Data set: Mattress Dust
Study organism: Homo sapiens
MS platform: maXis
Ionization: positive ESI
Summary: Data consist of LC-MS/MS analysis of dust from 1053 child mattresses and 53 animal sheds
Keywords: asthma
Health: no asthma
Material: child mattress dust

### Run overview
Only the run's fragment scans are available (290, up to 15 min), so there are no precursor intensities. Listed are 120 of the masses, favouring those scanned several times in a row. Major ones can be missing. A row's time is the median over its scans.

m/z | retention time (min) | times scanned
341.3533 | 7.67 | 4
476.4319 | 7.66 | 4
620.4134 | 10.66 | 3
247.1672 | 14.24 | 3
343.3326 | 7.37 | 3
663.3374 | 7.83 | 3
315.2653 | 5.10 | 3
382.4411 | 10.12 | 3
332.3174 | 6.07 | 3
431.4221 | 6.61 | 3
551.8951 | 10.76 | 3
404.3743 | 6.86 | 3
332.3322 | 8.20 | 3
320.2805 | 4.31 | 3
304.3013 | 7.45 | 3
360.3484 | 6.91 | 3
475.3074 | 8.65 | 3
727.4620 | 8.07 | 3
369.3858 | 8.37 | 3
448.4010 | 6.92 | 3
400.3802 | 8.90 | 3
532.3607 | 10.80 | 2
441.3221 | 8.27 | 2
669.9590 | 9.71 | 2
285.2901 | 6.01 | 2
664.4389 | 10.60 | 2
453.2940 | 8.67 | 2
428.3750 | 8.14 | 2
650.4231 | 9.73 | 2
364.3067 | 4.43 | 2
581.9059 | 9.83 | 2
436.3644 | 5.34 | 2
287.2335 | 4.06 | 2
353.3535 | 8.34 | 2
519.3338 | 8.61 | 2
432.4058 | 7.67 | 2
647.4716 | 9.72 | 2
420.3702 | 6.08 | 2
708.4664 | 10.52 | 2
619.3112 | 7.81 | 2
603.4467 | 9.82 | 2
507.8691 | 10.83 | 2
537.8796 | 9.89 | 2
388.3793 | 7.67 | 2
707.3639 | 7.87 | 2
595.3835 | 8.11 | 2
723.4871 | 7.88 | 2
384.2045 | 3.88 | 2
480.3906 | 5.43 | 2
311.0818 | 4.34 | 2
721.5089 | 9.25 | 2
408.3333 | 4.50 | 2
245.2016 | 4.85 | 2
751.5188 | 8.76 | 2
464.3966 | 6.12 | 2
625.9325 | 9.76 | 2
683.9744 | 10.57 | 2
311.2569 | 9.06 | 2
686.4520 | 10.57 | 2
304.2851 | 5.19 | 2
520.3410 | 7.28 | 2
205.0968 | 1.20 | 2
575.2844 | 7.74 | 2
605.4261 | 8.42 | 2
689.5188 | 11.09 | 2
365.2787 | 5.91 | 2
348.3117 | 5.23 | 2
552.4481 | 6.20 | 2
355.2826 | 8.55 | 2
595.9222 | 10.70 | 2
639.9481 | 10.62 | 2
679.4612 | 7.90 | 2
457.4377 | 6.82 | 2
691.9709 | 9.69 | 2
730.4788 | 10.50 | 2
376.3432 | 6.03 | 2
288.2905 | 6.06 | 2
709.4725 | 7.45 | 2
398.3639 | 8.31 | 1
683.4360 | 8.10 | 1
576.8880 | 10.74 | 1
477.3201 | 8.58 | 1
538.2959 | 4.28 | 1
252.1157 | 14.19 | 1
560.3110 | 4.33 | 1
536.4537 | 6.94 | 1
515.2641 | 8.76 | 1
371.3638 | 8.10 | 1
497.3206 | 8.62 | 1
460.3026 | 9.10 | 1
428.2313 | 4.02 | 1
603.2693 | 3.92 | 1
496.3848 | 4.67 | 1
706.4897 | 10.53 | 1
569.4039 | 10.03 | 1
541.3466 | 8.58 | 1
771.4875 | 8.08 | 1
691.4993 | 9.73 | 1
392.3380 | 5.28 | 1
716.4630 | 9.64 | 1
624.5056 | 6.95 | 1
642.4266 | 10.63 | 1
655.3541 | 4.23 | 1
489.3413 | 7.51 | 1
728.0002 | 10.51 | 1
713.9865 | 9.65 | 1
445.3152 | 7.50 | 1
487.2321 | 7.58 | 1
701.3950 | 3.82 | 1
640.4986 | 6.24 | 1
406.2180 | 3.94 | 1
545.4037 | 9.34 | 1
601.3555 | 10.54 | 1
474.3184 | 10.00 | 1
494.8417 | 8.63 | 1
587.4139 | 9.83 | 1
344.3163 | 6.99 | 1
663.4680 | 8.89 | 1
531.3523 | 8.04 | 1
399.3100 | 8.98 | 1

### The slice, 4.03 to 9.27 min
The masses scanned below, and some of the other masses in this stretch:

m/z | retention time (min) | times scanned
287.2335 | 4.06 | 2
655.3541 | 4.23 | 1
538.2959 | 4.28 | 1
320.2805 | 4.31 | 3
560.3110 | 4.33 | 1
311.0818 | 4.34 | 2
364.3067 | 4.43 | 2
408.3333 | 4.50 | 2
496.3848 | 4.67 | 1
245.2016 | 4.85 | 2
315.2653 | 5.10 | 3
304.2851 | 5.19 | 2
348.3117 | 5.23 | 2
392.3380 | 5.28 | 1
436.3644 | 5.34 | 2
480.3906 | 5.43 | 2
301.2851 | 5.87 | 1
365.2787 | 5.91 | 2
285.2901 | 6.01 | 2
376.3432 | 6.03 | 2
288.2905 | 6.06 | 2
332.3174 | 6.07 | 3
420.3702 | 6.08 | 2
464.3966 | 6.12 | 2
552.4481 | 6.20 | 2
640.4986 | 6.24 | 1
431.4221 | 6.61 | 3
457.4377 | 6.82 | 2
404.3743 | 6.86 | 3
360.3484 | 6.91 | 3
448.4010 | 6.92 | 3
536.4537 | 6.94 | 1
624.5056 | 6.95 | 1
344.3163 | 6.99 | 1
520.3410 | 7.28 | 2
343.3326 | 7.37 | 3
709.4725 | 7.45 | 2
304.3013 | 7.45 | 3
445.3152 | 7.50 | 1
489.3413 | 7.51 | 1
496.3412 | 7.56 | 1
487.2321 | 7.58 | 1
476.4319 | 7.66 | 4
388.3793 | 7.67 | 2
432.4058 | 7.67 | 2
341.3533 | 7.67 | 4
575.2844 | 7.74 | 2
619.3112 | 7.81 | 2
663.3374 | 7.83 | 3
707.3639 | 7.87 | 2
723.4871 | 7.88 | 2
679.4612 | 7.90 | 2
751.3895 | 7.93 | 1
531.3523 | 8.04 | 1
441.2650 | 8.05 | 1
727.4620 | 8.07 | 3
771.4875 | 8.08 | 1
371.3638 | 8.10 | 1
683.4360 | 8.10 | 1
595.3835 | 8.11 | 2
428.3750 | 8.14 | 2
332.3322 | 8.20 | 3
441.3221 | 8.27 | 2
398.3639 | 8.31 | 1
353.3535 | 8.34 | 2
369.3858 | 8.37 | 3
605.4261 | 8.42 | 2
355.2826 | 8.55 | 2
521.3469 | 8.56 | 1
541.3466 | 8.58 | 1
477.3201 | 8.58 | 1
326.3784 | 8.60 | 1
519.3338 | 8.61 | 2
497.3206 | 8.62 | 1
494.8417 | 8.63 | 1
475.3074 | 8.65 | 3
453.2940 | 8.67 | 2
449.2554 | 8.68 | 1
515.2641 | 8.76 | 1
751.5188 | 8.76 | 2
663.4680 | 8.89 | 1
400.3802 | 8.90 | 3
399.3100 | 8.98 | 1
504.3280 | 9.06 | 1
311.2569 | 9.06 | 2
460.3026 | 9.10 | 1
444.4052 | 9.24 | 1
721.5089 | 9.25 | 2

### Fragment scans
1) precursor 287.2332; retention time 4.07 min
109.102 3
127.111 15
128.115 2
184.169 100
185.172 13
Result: [M+H]+ of C15H30N2O3, probably carboxymethyl-dimethyl-[3-(octanoylamino)propyl]azanium, CCCCCCCC(=O)NCCC[N+](C)(C)CC(=O)[O-].
Possible structures for C15H30N2O3 [M+H]+ (probability): 0.82 carboxymethyl-dimethyl-[3-(octanoylamino)propyl]azanium, CCCCCCCC(=O)NCCC[N+](C)(C)CC(=O)[O-]; 0.18 something else
Peak assignments: 127.111 C8H15O+ (piece *C(=O)CCCCCCC); 184.169 C11H22NO+ (piece *CCCNC(=O)CCCCCCC)

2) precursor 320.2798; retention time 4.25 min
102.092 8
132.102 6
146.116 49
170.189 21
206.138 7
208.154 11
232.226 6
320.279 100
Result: Best ion formula, uncertain: C17H38NO4+.
Peak assignments: 102.092 C5H12NO+; 132.102 C6H14NO2+; 146.116 C7H16NO2+; 170.189 C11H24N+; 206.138 C9H20NO4+; 208.154 C9H22NO4+; 232.226 C13H30NO2+ (loss of C4H8O2); 320.279 precursor

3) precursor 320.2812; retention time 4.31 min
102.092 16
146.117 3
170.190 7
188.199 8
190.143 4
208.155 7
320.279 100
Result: Best ion formula, uncertain: C17H38NO4+.
Possible structures (probability): 0.17 2-[2-[2-[2-[methyl(octyl)amino]ethoxy]ethoxy]ethoxy]ethanol, CCCCCCCCN(C)CCOCCOCCOCCO as [M+H]+; 0.06 bis[2-(2-hydroxyethoxy)ethyl]-methyl-octylazanium, CCCCCCCC[N+](C)(CCOCCO)CCOCCO as [M]+; 0.77 something else
Peak assignments: 102.092 C5H12NO+; 146.117 C7H16NO2+; 170.190 C11H24N+; 188.199 C11H26NO+; 190.143 C9H20NO3+; 208.155 C9H22NO4+; 320.279 precursor

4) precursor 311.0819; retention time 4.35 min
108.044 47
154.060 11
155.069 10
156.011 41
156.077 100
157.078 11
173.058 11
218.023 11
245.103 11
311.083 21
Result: [M+H]+ of C12H14N4O4S, probably Sulfadimethoxine, COc1cc(NS(=O)(=O)c2ccc(N)cc2)nc(OC)n1.
Possible structures for C12H14N4O4S [M+H]+ (probability): 0.78 Sulfadimethoxine, COc1cc(NS(=O)(=O)c2ccc(N)cc2)nc(OC)n1; 0.09 sulphamoprine, COc1cc(OC)nc(NS(=O)(=O)c2ccc(N)cc2)n1; 0.05 Sulfadoxine, COc1ncnc(NS(=O)(=O)c2ccc(N)cc2)c1OC; 0.08 something else
Peak assignments: 108.044 C6H6NO+; 154.060 C6H8N3O2+ (piece *Nc1cc(OC)nc(OC)n1); 156.011 C6H6NO2S+ (piece *S(=O)(=O)c1ccc(N)cc1); 156.077 C6H10N3O2+ (piece *Nc1cc(OC)nc(OC)n1); 218.023 C6H8N3O4S+ (piece *S(=O)(=O)Nc1cc(OC)nc(OC)n1); 245.103 C12H13N4O2+ (loss of H2O2S); 311.083 precursor

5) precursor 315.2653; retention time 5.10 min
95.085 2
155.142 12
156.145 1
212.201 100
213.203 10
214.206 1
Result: [M+H]+ of C17H34N2O3; best candidate, uncertain: 2-[3-(decanoylamino)propyl-dimethylazaniumyl]acetate, CCCCCCCCCC(=O)NCCC[N+](C)(C)CC(=O)[O-].
Possible structures for C17H34N2O3 [M+H]+ (probability): 0.54 2-[3-(decanoylamino)propyl-dimethylazaniumyl]acetate, CCCCCCCCCC(=O)NCCC[N+](C)(C)CC(=O)[O-]; 0.46 something else
Peak assignments: 155.142 C10H19O+; 212.201 C13H26NO+

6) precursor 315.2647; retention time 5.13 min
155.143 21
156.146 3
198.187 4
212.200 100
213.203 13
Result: [M+H]+ of C17H34N2O3; best candidate, uncertain: 2-[3-(decanoylamino)propyl-dimethylazaniumyl]acetate, CCCCCCCCCC(=O)NCCC[N+](C)(C)CC(=O)[O-].
Possible structures for C17H34N2O3 [M+H]+ (probability): 0.54 2-[3-(decanoylamino)propyl-dimethylazaniumyl]acetate, CCCCCCCCCC(=O)NCCC[N+](C)(C)CC(=O)[O-]; 0.46 something else
Peak assignments: 155.143 C10H19O+; 212.200 C13H26NO+

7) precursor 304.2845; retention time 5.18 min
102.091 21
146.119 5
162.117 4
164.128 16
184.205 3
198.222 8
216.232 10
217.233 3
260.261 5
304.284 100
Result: C17H38NO3+; most likely C17H38NO3 as [M]+. No structure assigned. Class: Organonitrogen compounds.
Possible structures for C17H38NO3 [M]+ (probability): 0.15 CCCCCCCCCC[N+](C)(CCO)CCOCCO (in silico); 0.85 something else
Peak assignments: 102.091 C5H12NO+; 146.119 C7H16NO2+; 164.128 C7H18NO3+; 184.205 C12H26N+; 198.222 C13H28N+; 216.232 C13H30NO+ (loss of C4H8O2); 260.261 C15H34NO2+ (loss of C2H4O); 304.284 precursor

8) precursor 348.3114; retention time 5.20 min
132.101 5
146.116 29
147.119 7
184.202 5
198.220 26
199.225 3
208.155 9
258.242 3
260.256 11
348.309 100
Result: The ion is C19H42NO4+. This scan alone may not settle the call.
Possible structures (probability): 0.09 CCCCCCCCCC[N+](C)(CCO)CCOCCOCCO as [M]+ (in silico); 0.03 2-[2-[2-[2-[decyl(methyl)amino]ethoxy]ethoxy]ethoxy]ethanol, CCCCCCCCCCN(C)CCOCCOCCOCCO as [M+H]+; 0.88 something else
Peak assignments: 132.101 C6H14NO2+; 146.116 C7H16NO2+; 198.220 C13H28N+; 208.155 C9H22NO4+; 258.242 C15H32NO2+ (loss of C4H10O2); 260.256 C15H34NO2+ (loss of C4H8O2); 348.309 precursor

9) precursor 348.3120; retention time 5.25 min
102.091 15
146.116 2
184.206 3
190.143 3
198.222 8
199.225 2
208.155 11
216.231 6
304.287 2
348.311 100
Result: The ion is C19H42NO4+.
Possible structures (probability): 0.11 CCCCCCCCCC[N+](C)(CCO)CCOCCOCCO as [M]+ (in silico); 0.04 2-[2-[2-[2-[decyl(methyl)amino]ethoxy]ethoxy]ethoxy]ethanol, CCCCCCCCCCN(C)CCOCCOCCOCCO as [M+H]+; 0.85 something else
Peak assignments: 102.091 C5H12NO+; 146.116 C7H16NO2+; 184.206 C12H26N+; 190.143 C9H20NO3+; 198.222 C13H28N+; 208.155 C9H22NO4+; 216.231 C13H30NO+; 304.287 C17H38NO3+ (loss of C2H4O); 348.311 precursor

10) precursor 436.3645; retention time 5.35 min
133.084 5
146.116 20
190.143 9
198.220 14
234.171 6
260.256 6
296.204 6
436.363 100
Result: Candidate ion formulas, none certain: C23H50NO6+ 0.46. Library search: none.

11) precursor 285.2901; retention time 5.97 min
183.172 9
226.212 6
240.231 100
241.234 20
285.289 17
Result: Tentatively N-[3-(Dimethylamino)propyl]dodecanamide, CCCCCCCCCCCC(=O)NCCCN(C)C or a related isomer (C17H36N2O, [M+H]+). This scan alone may not settle the call.
Possible structures for C17H36N2O [M+H]+ (probability): 0.42 N-[3-(Dimethylamino)propyl]dodecanamide, CCCCCCCCCCCC(=O)NCCCN(C)C; 0.18 N-[2-(dimethylamino)ethyl]tridecanamide, CCCCCCCCCCCCC(=O)NCCN(C)C; 0.06 N-[3-(ethylamino)propyl]dodecanamide, CCCCCCCCCCCC(=O)NCCCNCC; 0.34 something else
Peak assignments: 240.231 C15H30NO+ (loss of C2H7N); 285.289 precursor

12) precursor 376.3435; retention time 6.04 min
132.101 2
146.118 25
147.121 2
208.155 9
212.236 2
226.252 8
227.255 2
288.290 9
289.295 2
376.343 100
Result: C21H46NO4+; most likely C21H46NO4 as [M]+. No structure assigned. Class: Organonitrogen compounds.
Possible structures for C21H46NO4 [M]+ (probability): 0.20 CCCCCCCCCCCC[N+](C)(CCOCCO)CCOCCO (in silico); 0.80 something else
Peak assignments: 132.101 C6H14NO2+; 146.118 C7H16NO2+; 208.155 C9H22NO4+; 212.236 C14H30N+; 226.252 C15H32N+; 288.290 C17H38NO2+ (loss of C4H8O2); 376.343 precursor

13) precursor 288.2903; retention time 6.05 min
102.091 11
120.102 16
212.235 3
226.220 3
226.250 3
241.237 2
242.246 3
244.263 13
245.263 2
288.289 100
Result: Tentatively dodecyl-bis(2-hydroxyethyl)-methylazanium, CCCCCCCCCCCC[N+](C)(CCO)CCO or a related isomer (C17H38NO2, [M]+). Class: Organonitrogen compounds.
Peak assignments: 102.091 C5H12NO+; 120.102 C5H14NO2+; 212.235 C14H30N+ (loss of C3H8O2); 242.246 C15H32NO+ (loss of C2H6O); 244.263 C15H34NO+ (loss of C2H4O); 288.289 precursor

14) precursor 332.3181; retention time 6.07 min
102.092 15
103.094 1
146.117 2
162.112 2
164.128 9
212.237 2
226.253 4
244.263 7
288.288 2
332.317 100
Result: C19H42NO3+; most likely C19H42NO3 as [M]+. No structure assigned. Class: Organonitrogen compounds.
Possible structures for C19H42NO3 [M]+ (probability): 0.19 CCCCCCCCCCCC[N+](C)(CCO)CCOCCO (in silico); 0.04 dodecyl-bis(2-hydroxyethyl)-(3-hydroxypropyl)azanium, CCCCCCCCCCCC[N+](CCO)(CCO)CCCO; 0.77 something else
Peak assignments: 102.092 C5H12NO+; 146.117 C7H16NO2+; 162.112 C7H16NO3+; 164.128 C7H18NO3+; 212.237 C14H30N+; 226.253 C15H32N+; 244.263 C15H34NO+ (loss of C4H8O2); 288.288 C17H38NO2+ (loss of C2H4O); 332.317 precursor

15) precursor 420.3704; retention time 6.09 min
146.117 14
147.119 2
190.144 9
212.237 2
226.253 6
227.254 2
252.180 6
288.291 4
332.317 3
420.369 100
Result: Candidate ion formulas, none certain: C23H50NO5+ 0.24. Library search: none.

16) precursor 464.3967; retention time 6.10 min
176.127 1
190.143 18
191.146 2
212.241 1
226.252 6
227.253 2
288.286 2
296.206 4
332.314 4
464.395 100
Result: Candidate ion formulas, none certain: C25H54NO6+ 0.31. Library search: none.

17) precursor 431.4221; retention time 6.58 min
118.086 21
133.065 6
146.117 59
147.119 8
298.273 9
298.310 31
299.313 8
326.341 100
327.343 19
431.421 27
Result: [M+H]+ of C25H54N2O3; probably CCCCCCCCCCCCCCCCN(CCO)CCCN(CCO)CCO or a near isomer.
Peak assignments: 118.086 C5H12NO2+; 146.117 C7H16NO2+; 298.310 C19H40NO+; 326.341 C21H44NO+; 431.421 precursor

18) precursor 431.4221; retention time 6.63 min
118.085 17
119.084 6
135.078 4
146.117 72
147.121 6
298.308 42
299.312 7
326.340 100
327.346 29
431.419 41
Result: [M+H]+ of C25H54N2O3; probably CCCCCCCCCCCCCCCCN(CCO)CCCN(CCO)CCO or a near isomer.
Peak assignments: 118.085 C5H12NO2+; 119.084 C9H11+; 135.078 C4H11N2O3+; 146.117 C7H16NO2+; 298.308 C19H40NO+; 326.340 C21H44NO+; 431.419 precursor

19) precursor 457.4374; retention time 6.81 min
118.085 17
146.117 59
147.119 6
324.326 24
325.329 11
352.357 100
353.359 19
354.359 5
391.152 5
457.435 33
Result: Tentatively CCCCCCCCC=CCCCCCCCCN(CCO)CCCN(CCO)CCO or a related isomer (C27H56N2O3, [M+H]+).
Peak assignments: 118.085 C5H12NO2+; 146.117 C7H16NO2+; 324.326 C21H42NO+; 352.357 C23H46NO+; 457.435 precursor

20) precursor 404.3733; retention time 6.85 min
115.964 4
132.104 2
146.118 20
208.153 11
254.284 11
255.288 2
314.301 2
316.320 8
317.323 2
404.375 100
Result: Tentatively bis[2-(2-hydroxyethoxy)ethyl]-methyl-tetradecylazanium, CCCCCCCCCCCCCC[N+](C)(CCOCCO)CCOCCO or a related isomer (C23H50NO4, [M]+).
Peak assignments: 132.104 C6H14NO2+; 146.118 C7H16NO2+; 208.153 C9H22NO4+; 254.284 C17H36N+; 314.301 C19H40NO2+ (loss of C4H10O2); 316.320 C19H42NO2+ (loss of C4H8O2); 404.375 precursor

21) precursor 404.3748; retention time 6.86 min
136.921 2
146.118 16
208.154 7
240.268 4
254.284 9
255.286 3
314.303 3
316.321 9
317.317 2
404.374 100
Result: Tentatively bis[2-(2-hydroxyethoxy)ethyl]-methyl-tetradecylazanium, CCCCCCCCCCCCCC[N+](C)(CCOCCO)CCOCCO or a related isomer (C23H50NO4, [M]+).
Peak assignments: 146.118 C7H16NO2+; 208.154 C9H22NO4+; 240.268 C16H34N+; 254.284 C17H36N+; 314.303 C19H40NO2+ (loss of C4H10O2); 316.321 C19H42NO2+ (loss of C4H8O2); 404.374 precursor

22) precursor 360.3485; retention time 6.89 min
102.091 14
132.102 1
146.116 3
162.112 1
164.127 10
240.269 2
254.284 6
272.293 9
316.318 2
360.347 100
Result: C21H46NO3+; most likely C21H46NO3 as [M]+. No structure assigned. Class: Organonitrogen compounds.
Possible structures for C21H46NO3 [M]+ (probability): 0.17 CCCCCCCCCCCCCC[N+](C)(CCO)CCOCCO (in silico); 0.83 something else
Peak assignments: 102.091 C5H12NO+; 132.102 C6H14NO2+; 146.116 C7H16NO2+; 162.112 C7H16NO3+; 164.127 C7H18NO3+; 240.269 C16H34N+; 254.284 C17H36N+; 272.293 C17H38NO+ (loss of C4H8O2); 316.318 C19H42NO2+ (loss of C2H4O); 360.347 precursor

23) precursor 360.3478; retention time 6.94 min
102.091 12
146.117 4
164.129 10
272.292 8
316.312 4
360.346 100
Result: C21H46NO3+; most likely C21H46NO3 as [M]+. No structure assigned. This scan alone may not settle the call.
Possible structures for C21H46NO3 [M]+ (probability): 0.15 CCCCCCCCCCCCCC[N+](C)(CCO)CCOCCO (in silico); 0.85 something else
Peak assignments: 102.091 C5H12NO+; 146.117 C7H16NO2+; 164.129 C7H18NO3+; 272.292 C17H38NO+ (loss of C4H8O2); 360.346 precursor

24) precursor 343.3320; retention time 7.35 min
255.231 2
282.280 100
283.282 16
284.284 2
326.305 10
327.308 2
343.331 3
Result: C20H43N2O2+; most likely C20H42N2O2 as [M+H]+. No structure assigned.
Peak assignments: 282.280 C18H36NO+ (loss of C2H7NO); 326.305 C20H40NO2+ (loss of NH3); 343.331 precursor

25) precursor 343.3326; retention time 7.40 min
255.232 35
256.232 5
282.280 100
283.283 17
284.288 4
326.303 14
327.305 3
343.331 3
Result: C20H43N2O2+; most likely C20H42N2O2 as [M+H]+. No structure assigned.
Peak assignments: 255.232 C16H31O2+ (loss of C4H12N2); 282.280 C18H36NO+ (loss of C2H7NO); 326.303 C20H40NO2+ (loss of NH3); 343.331 precursor

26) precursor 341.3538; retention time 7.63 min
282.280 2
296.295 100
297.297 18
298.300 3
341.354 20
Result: [M+H]+ of C21H44N2O; probably N-[3-(dimethylamino)propyl]hexadecanamide, CCCCCCCCCCCCCCCC(=O)NCCCN(C)C or a near isomer. Class: Fatty Acyls.
Peak assignments: 296.295 C19H38NO+ (loss of C2H7N); 341.354 precursor

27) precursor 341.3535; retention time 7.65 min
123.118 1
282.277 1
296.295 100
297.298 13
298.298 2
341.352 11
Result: [M+H]+ of C21H44N2O; probably N-[3-(dimethylamino)propyl]hexadecanamide, CCCCCCCCCCCCCCCC(=O)NCCCN(C)C or a near isomer.
Peak assignments: 296.295 C19H38NO+ (loss of C2H7N); 341.352 precursor

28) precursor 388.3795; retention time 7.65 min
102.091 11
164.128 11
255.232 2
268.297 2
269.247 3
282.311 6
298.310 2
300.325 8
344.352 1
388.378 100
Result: C23H50NO3+; most likely C23H50NO3 as [M]+. No structure assigned. Class: Organonitrogen compounds.
Possible structures for C23H50NO3 [M]+ (probability): 0.17 CCCCCCCCCCCCCCCC[N+](C)(CCO)CCOCCO (in silico); 0.05 hexadecyl-bis(2-hydroxyethyl)-(3-hydroxypropyl)azanium, CCCCCCCCCCCCCCCC[N+](CCO)(CCO)CCCO; 0.78 something else
Peak assignments: 102.091 C5H12NO+; 164.128 C7H18NO3+; 268.297 C18H38N+; 298.310 C19H40NO+ (loss of C4H10O2); 300.325 C19H42NO+ (loss of C4H8O2); 344.352 C21H46NO2+ (loss of C2H4O); 388.378 precursor

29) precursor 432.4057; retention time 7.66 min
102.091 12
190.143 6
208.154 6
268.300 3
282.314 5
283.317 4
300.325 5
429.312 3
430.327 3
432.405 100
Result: The ion is C25H54NO4+.
Possible structures (probability): 0.09 hexadecyl-bis[2-(2-hydroxyethoxy)ethyl]-methylazanium, CCCCCCCCCCCCCCCC[N+](C)(CCOCCO)CCOCCO as [M]+; 0.03 CCCCCCCCCCCCCCCCN(C)CCOCCOCCOCCO as [M+H]+ (in silico); 0.88 something else
Peak assignments: 102.091 C5H12NO+; 190.143 C9H20NO3+; 208.154 C9H22NO4+; 268.300 C18H38N+; 282.314 C19H40N+; 300.325 C19H42NO+; 432.405 precursor

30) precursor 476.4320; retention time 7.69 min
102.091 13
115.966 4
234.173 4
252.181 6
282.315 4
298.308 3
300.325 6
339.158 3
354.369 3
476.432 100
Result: Candidate ion formulas, none certain: C27H58NO5+ 0.51. If C27H58NO5+: assigned product ions: 354.369 C23H48NO+, 300.325 C19H42NO+, 298.308 C19H40NO+, 282.315 C19H40N+, 252.181 C11H26NO5+. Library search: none.

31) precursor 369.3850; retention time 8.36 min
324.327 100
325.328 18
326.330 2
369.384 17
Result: [M+H]+ of C23H48N2O; probably Stearamidopropyl dimethylamine, CCCCCCCCCCCCCCCCCC(=O)NCCCN(C)C or a near isomer. Class: Fatty Acyls.
Peak assignments: 324.327 C21H42NO+ (loss of C2H7N); 369.384 precursor

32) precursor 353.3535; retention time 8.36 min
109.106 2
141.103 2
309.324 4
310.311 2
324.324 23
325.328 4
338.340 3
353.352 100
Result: C22H45N2O+; most likely C22H44N2O as [M+H]+. No structure assigned.
Possible structures (probability): 0.43 2-(2-heptadecyl-4,5-dihydroimidazol-1-yl)ethanol, CCCCCCCCCCCCCCCCCC1=NCCN1CCO as [M+H]+; 0.04 CCCCCCCCCCCCCCCC1=NCC[N+]1(CC)CCO as [M]+; 0.53 something else
Peak assignments: 141.103 C7H13N2O+; 309.324 C20H41N2+ (loss of C2H4O); 310.311 C20H40NO+ (loss of C2H5N); 324.324 C21H42NO+ (loss of CH3N); 353.352 precursor

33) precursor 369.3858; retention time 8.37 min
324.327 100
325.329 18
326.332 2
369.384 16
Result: [M+H]+ of C23H48N2O; probably Stearamidopropyl dimethylamine, CCCCCCCCCCCCCCCCCC(=O)NCCCN(C)C or a near isomer. Class: Fatty Acyls.
Peak assignments: 324.327 C21H42NO+ (loss of C2H7N); 369.384 precursor

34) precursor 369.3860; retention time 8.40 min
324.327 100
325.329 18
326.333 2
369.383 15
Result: [M+H]+ of C23H48N2O; probably Stearamidopropyl dimethylamine, CCCCCCCCCCCCCCCCCC(=O)NCCCN(C)C or a near isomer. Class: Fatty Acyls.
Peak assignments: 324.327 C21H42NO+ (loss of C2H7N); 369.383 precursor

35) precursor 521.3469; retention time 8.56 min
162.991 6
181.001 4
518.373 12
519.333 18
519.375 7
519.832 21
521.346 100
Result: Best ion formula, uncertain: C28H50NaO7+. This scan alone may not settle the call.

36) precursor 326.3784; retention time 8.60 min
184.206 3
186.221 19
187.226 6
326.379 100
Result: [M]+ of C22H48N; probably Didecyl-dimethylammonium, CCCCCCCCCC[N+](C)(C)CCCCCCCCCC or a near isomer. Class: Organonitrogen compounds.
Peak assignments: 184.206 C12H26N+; 186.221 C12H28N+; 326.379 precursor

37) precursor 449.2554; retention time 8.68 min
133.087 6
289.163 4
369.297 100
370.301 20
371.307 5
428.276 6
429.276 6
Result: [M+Na]+ of C20H42O7S; probably 2-[2-(2-tetradecoxyethoxy)ethoxy]ethyl hydrogen sulfate, CCCCCCCCCCCCCCOCCOCCOCCOS(=O)(=O)O or a near isomer. Class: Organic sulfuric acids and derivatives.
Peak assignments: 133.087 C6H13O3+; 289.163 C12H26NaO6+; 369.297 C20H42NaO4+ (loss of SO3)

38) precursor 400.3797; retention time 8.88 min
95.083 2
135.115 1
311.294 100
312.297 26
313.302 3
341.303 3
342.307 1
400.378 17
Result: Tentatively 2-hydroxyethyl-dimethyl-(2-octadecanoyloxyethyl)azanium, CCCCCCCCCCCCCCCCCC(=O)OCC[N+](C)(C)CCO or a related isomer (C24H50NO3, [M]+).
Peak assignments: 311.294 C20H39O2+ (loss of C4H11NO); 400.378 precursor

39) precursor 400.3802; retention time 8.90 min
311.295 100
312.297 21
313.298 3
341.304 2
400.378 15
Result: Tentatively 2-hydroxyethyl-dimethyl-(2-octadecanoyloxyethyl)azanium, CCCCCCCCCCCCCCCCCC(=O)OCC[N+](C)(C)CCO or a related isomer (C24H50NO3, [M]+).
Peak assignments: 311.295 C20H39O2+ (loss of C4H11NO); 400.378 precursor

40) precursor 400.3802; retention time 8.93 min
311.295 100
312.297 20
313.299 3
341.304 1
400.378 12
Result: Tentatively 2-hydroxyethyl-dimethyl-(2-octadecanoyloxyethyl)azanium, CCCCCCCCCCCCCCCCCC(=O)OCC[N+](C)(C)CCO or a related isomer (C24H50NO3, [M]+).
Peak assignments: 311.295 C20H39O2+ (loss of C4H11NO); 400.378 precursor

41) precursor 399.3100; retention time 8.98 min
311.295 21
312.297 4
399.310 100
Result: Tentatively 2-[2-[2-(2-tridecan-7-yloxyethoxy)ethoxy]ethoxy]ethanol, CCCCCCC(CCCCCC)OCCOCCOCCOCCO or a related isomer (C21H44O5, [M+Na]+). Class: Organooxygen compounds. This ion alone may not settle the call.
Peak assignments: 311.295 C20H39O2+; 399.310 precursor

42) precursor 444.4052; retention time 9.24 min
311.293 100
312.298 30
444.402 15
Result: Best ion formula, uncertain: C26H54NO4+.
Possible structures for C26H54NO4 [M]+ (probability): 0.11 CCCCCCCCCCCCCCCCCC(=O)OCC[N+](C)(C)CCOCCO (in silico); 0.89 something else
Peak assignments: 311.293 C20H39O2+; 444.402 precursor

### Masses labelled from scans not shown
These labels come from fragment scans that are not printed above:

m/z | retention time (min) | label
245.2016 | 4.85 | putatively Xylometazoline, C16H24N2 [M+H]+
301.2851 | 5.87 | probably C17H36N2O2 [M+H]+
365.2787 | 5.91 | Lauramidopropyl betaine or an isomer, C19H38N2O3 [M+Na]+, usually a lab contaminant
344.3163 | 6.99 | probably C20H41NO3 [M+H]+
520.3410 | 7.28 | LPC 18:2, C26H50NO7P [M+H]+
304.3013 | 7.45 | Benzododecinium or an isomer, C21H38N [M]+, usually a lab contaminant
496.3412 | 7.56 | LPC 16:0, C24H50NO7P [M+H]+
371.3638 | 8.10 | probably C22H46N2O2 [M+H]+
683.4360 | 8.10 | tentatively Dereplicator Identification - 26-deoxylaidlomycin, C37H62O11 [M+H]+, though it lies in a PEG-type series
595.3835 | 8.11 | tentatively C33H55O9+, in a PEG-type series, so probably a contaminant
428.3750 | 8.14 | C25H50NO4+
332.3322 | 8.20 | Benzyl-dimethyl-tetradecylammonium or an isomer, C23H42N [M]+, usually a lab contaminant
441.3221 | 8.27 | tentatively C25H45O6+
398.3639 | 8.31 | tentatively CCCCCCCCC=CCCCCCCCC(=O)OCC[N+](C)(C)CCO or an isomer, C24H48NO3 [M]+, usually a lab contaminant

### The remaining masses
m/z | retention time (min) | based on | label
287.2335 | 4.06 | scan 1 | likely carboxymethyl-dimethyl-[3-(octanoylamino)propyl]azanium, C15H30N2O3 [M+H]+, usually a lab contaminant
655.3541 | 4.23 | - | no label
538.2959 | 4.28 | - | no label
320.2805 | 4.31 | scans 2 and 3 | tentatively C17H38NO4+
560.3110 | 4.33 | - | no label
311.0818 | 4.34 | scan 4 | likely Sulfadimethoxine, C12H14N4O4S [M+H]+, often an added standard
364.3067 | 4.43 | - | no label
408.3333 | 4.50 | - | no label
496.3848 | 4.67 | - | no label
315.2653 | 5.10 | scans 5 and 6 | tentatively 2-[3-(decanoylamino)propyl-dimethylazaniumyl]acetate, C17H34N2O3 [M+H]+, usually a lab contaminant
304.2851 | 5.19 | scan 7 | probably C17H38NO3 [M]+, in a PEG-type series, so probably a contaminant
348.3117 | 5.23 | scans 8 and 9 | probably C19H42NO4+, in a PEG-type series, so probably a contaminant
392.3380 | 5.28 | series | likely a PEG-type polymer or detergent, in a series 44.026 Da apart in neutral mass
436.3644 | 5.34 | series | likely a PEG-type polymer or detergent, in a series 44.026 Da apart in neutral mass
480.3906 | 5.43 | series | likely a PEG-type polymer or detergent, in a series 44.026 Da apart in neutral mass
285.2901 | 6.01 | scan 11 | tentatively N-[3-(Dimethylamino)propyl]dodecanamide or an isomer, C17H36N2O [M+H]+, usually a lab contaminant
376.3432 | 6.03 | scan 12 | probably C21H46NO4 [M]+, in a PEG-type series, so probably a contaminant
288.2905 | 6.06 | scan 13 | tentatively dodecyl-bis(2-hydroxyethyl)-methylazanium or an isomer, C17H38NO2 [M]+, usually a lab contaminant
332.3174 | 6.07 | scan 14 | probably C19H42NO3 [M]+, in a PEG-type series, so probably a contaminant
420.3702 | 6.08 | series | likely a PEG-type polymer or detergent, in a series 44.026 Da apart in neutral mass
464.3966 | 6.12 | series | likely a PEG-type polymer or detergent, in a series 44.026 Da apart in neutral mass
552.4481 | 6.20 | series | likely a PEG-type polymer or detergent, in a series 44.026 Da apart in neutral mass
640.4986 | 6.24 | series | likely a PEG-type polymer or detergent, in a series 44.026 Da apart in neutral mass
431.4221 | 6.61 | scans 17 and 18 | likely CCCCCCCCCCCCCCCCN(CCO)CCCN(CCO)CCO or an isomer, C25H54N2O3 [M+H]+
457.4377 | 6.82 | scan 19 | tentatively CCCCCCCCC=CCCCCCCCCN(CCO)CCCN(CCO)CCO or an isomer, C27H56N2O3 [M+H]+
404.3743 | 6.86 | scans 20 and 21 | tentatively bis[2-(2-hydroxyethoxy)ethyl]-methyl-tetradecylazanium or an isomer, C23H50NO4 [M]+
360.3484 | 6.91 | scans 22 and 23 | probably C21H46NO3 [M]+
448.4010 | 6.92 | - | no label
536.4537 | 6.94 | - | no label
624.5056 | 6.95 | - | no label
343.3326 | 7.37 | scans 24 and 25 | probably C20H42N2O2 [M+H]+
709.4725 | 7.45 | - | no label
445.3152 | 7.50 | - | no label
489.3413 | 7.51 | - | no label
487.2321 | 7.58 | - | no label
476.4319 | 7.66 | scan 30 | no label
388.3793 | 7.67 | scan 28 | probably C23H50NO3 [M]+
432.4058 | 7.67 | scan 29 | C25H54NO4+
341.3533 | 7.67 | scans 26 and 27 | likely N-[3-(dimethylamino)propyl]hexadecanamide or an isomer, C21H44N2O [M+H]+, usually a lab contaminant
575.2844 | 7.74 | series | likely a PEG-type polymer or detergent, in a series 44.026 Da apart in neutral mass
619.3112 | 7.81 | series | likely a PEG-type polymer or detergent, in a series 44.026 Da apart in neutral mass
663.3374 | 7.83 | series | likely a PEG-type polymer or detergent, in a series 44.026 Da apart in neutral mass
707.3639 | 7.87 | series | likely a PEG-type polymer or detergent, in a series 44.026 Da apart in neutral mass
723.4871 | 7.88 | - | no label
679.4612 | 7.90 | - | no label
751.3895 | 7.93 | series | likely a PEG-type polymer or detergent, in a series 44.026 Da apart in neutral mass
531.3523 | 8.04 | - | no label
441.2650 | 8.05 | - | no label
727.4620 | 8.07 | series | likely a PEG-type polymer or detergent, in a series 44.026 Da apart in neutral mass
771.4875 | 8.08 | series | likely a PEG-type polymer or detergent, in a series 44.026 Da apart in neutral mass
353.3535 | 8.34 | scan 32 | probably C22H44N2O [M+H]+
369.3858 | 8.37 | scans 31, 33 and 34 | likely Stearamidopropyl dimethylamine or an isomer, C23H48N2O [M+H]+, usually a lab contaminant
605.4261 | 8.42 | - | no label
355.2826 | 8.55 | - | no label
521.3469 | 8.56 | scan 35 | tentatively C28H50NaO7+
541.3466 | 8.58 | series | likely a PEG-type polymer or detergent, in a series 44.026 Da apart in neutral mass
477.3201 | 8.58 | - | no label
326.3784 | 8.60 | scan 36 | likely Didecyl-dimethylammonium or an isomer, C22H48N [M]+, usually a lab contaminant
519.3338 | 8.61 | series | likely a PEG-type polymer or detergent, in a series 44.026 Da apart in neutral mass
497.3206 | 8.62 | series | likely a PEG-type polymer or detergent, in a series 44.026 Da apart in neutral mass
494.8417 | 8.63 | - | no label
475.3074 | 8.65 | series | likely a PEG-type polymer or detergent, in a series 44.026 Da apart in neutral mass
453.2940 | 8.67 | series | likely a PEG-type polymer or detergent, in a series 44.026 Da apart in neutral mass
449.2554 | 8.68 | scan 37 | likely 2-[2-(2-tetradecoxyethoxy)ethoxy]ethyl hydrogen sulfate or an isomer, C20H42O7S [M+Na]+, usually a lab contaminant
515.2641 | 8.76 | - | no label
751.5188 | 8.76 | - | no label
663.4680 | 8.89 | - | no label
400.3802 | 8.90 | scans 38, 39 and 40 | tentatively 2-hydroxyethyl-dimethyl-(2-octadecanoyloxyethyl)azanium or an isomer, C24H50NO3 [M]+, usually a lab contaminant
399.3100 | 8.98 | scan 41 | tentatively 2-[2-[2-(2-tridecan-7-yloxyethoxy)ethoxy]ethoxy]ethanol or an isomer, C21H44O5 [M+Na]+, usually a lab contaminant
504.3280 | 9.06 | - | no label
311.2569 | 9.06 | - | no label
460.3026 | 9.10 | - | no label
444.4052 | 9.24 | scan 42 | tentatively C26H54NO4+
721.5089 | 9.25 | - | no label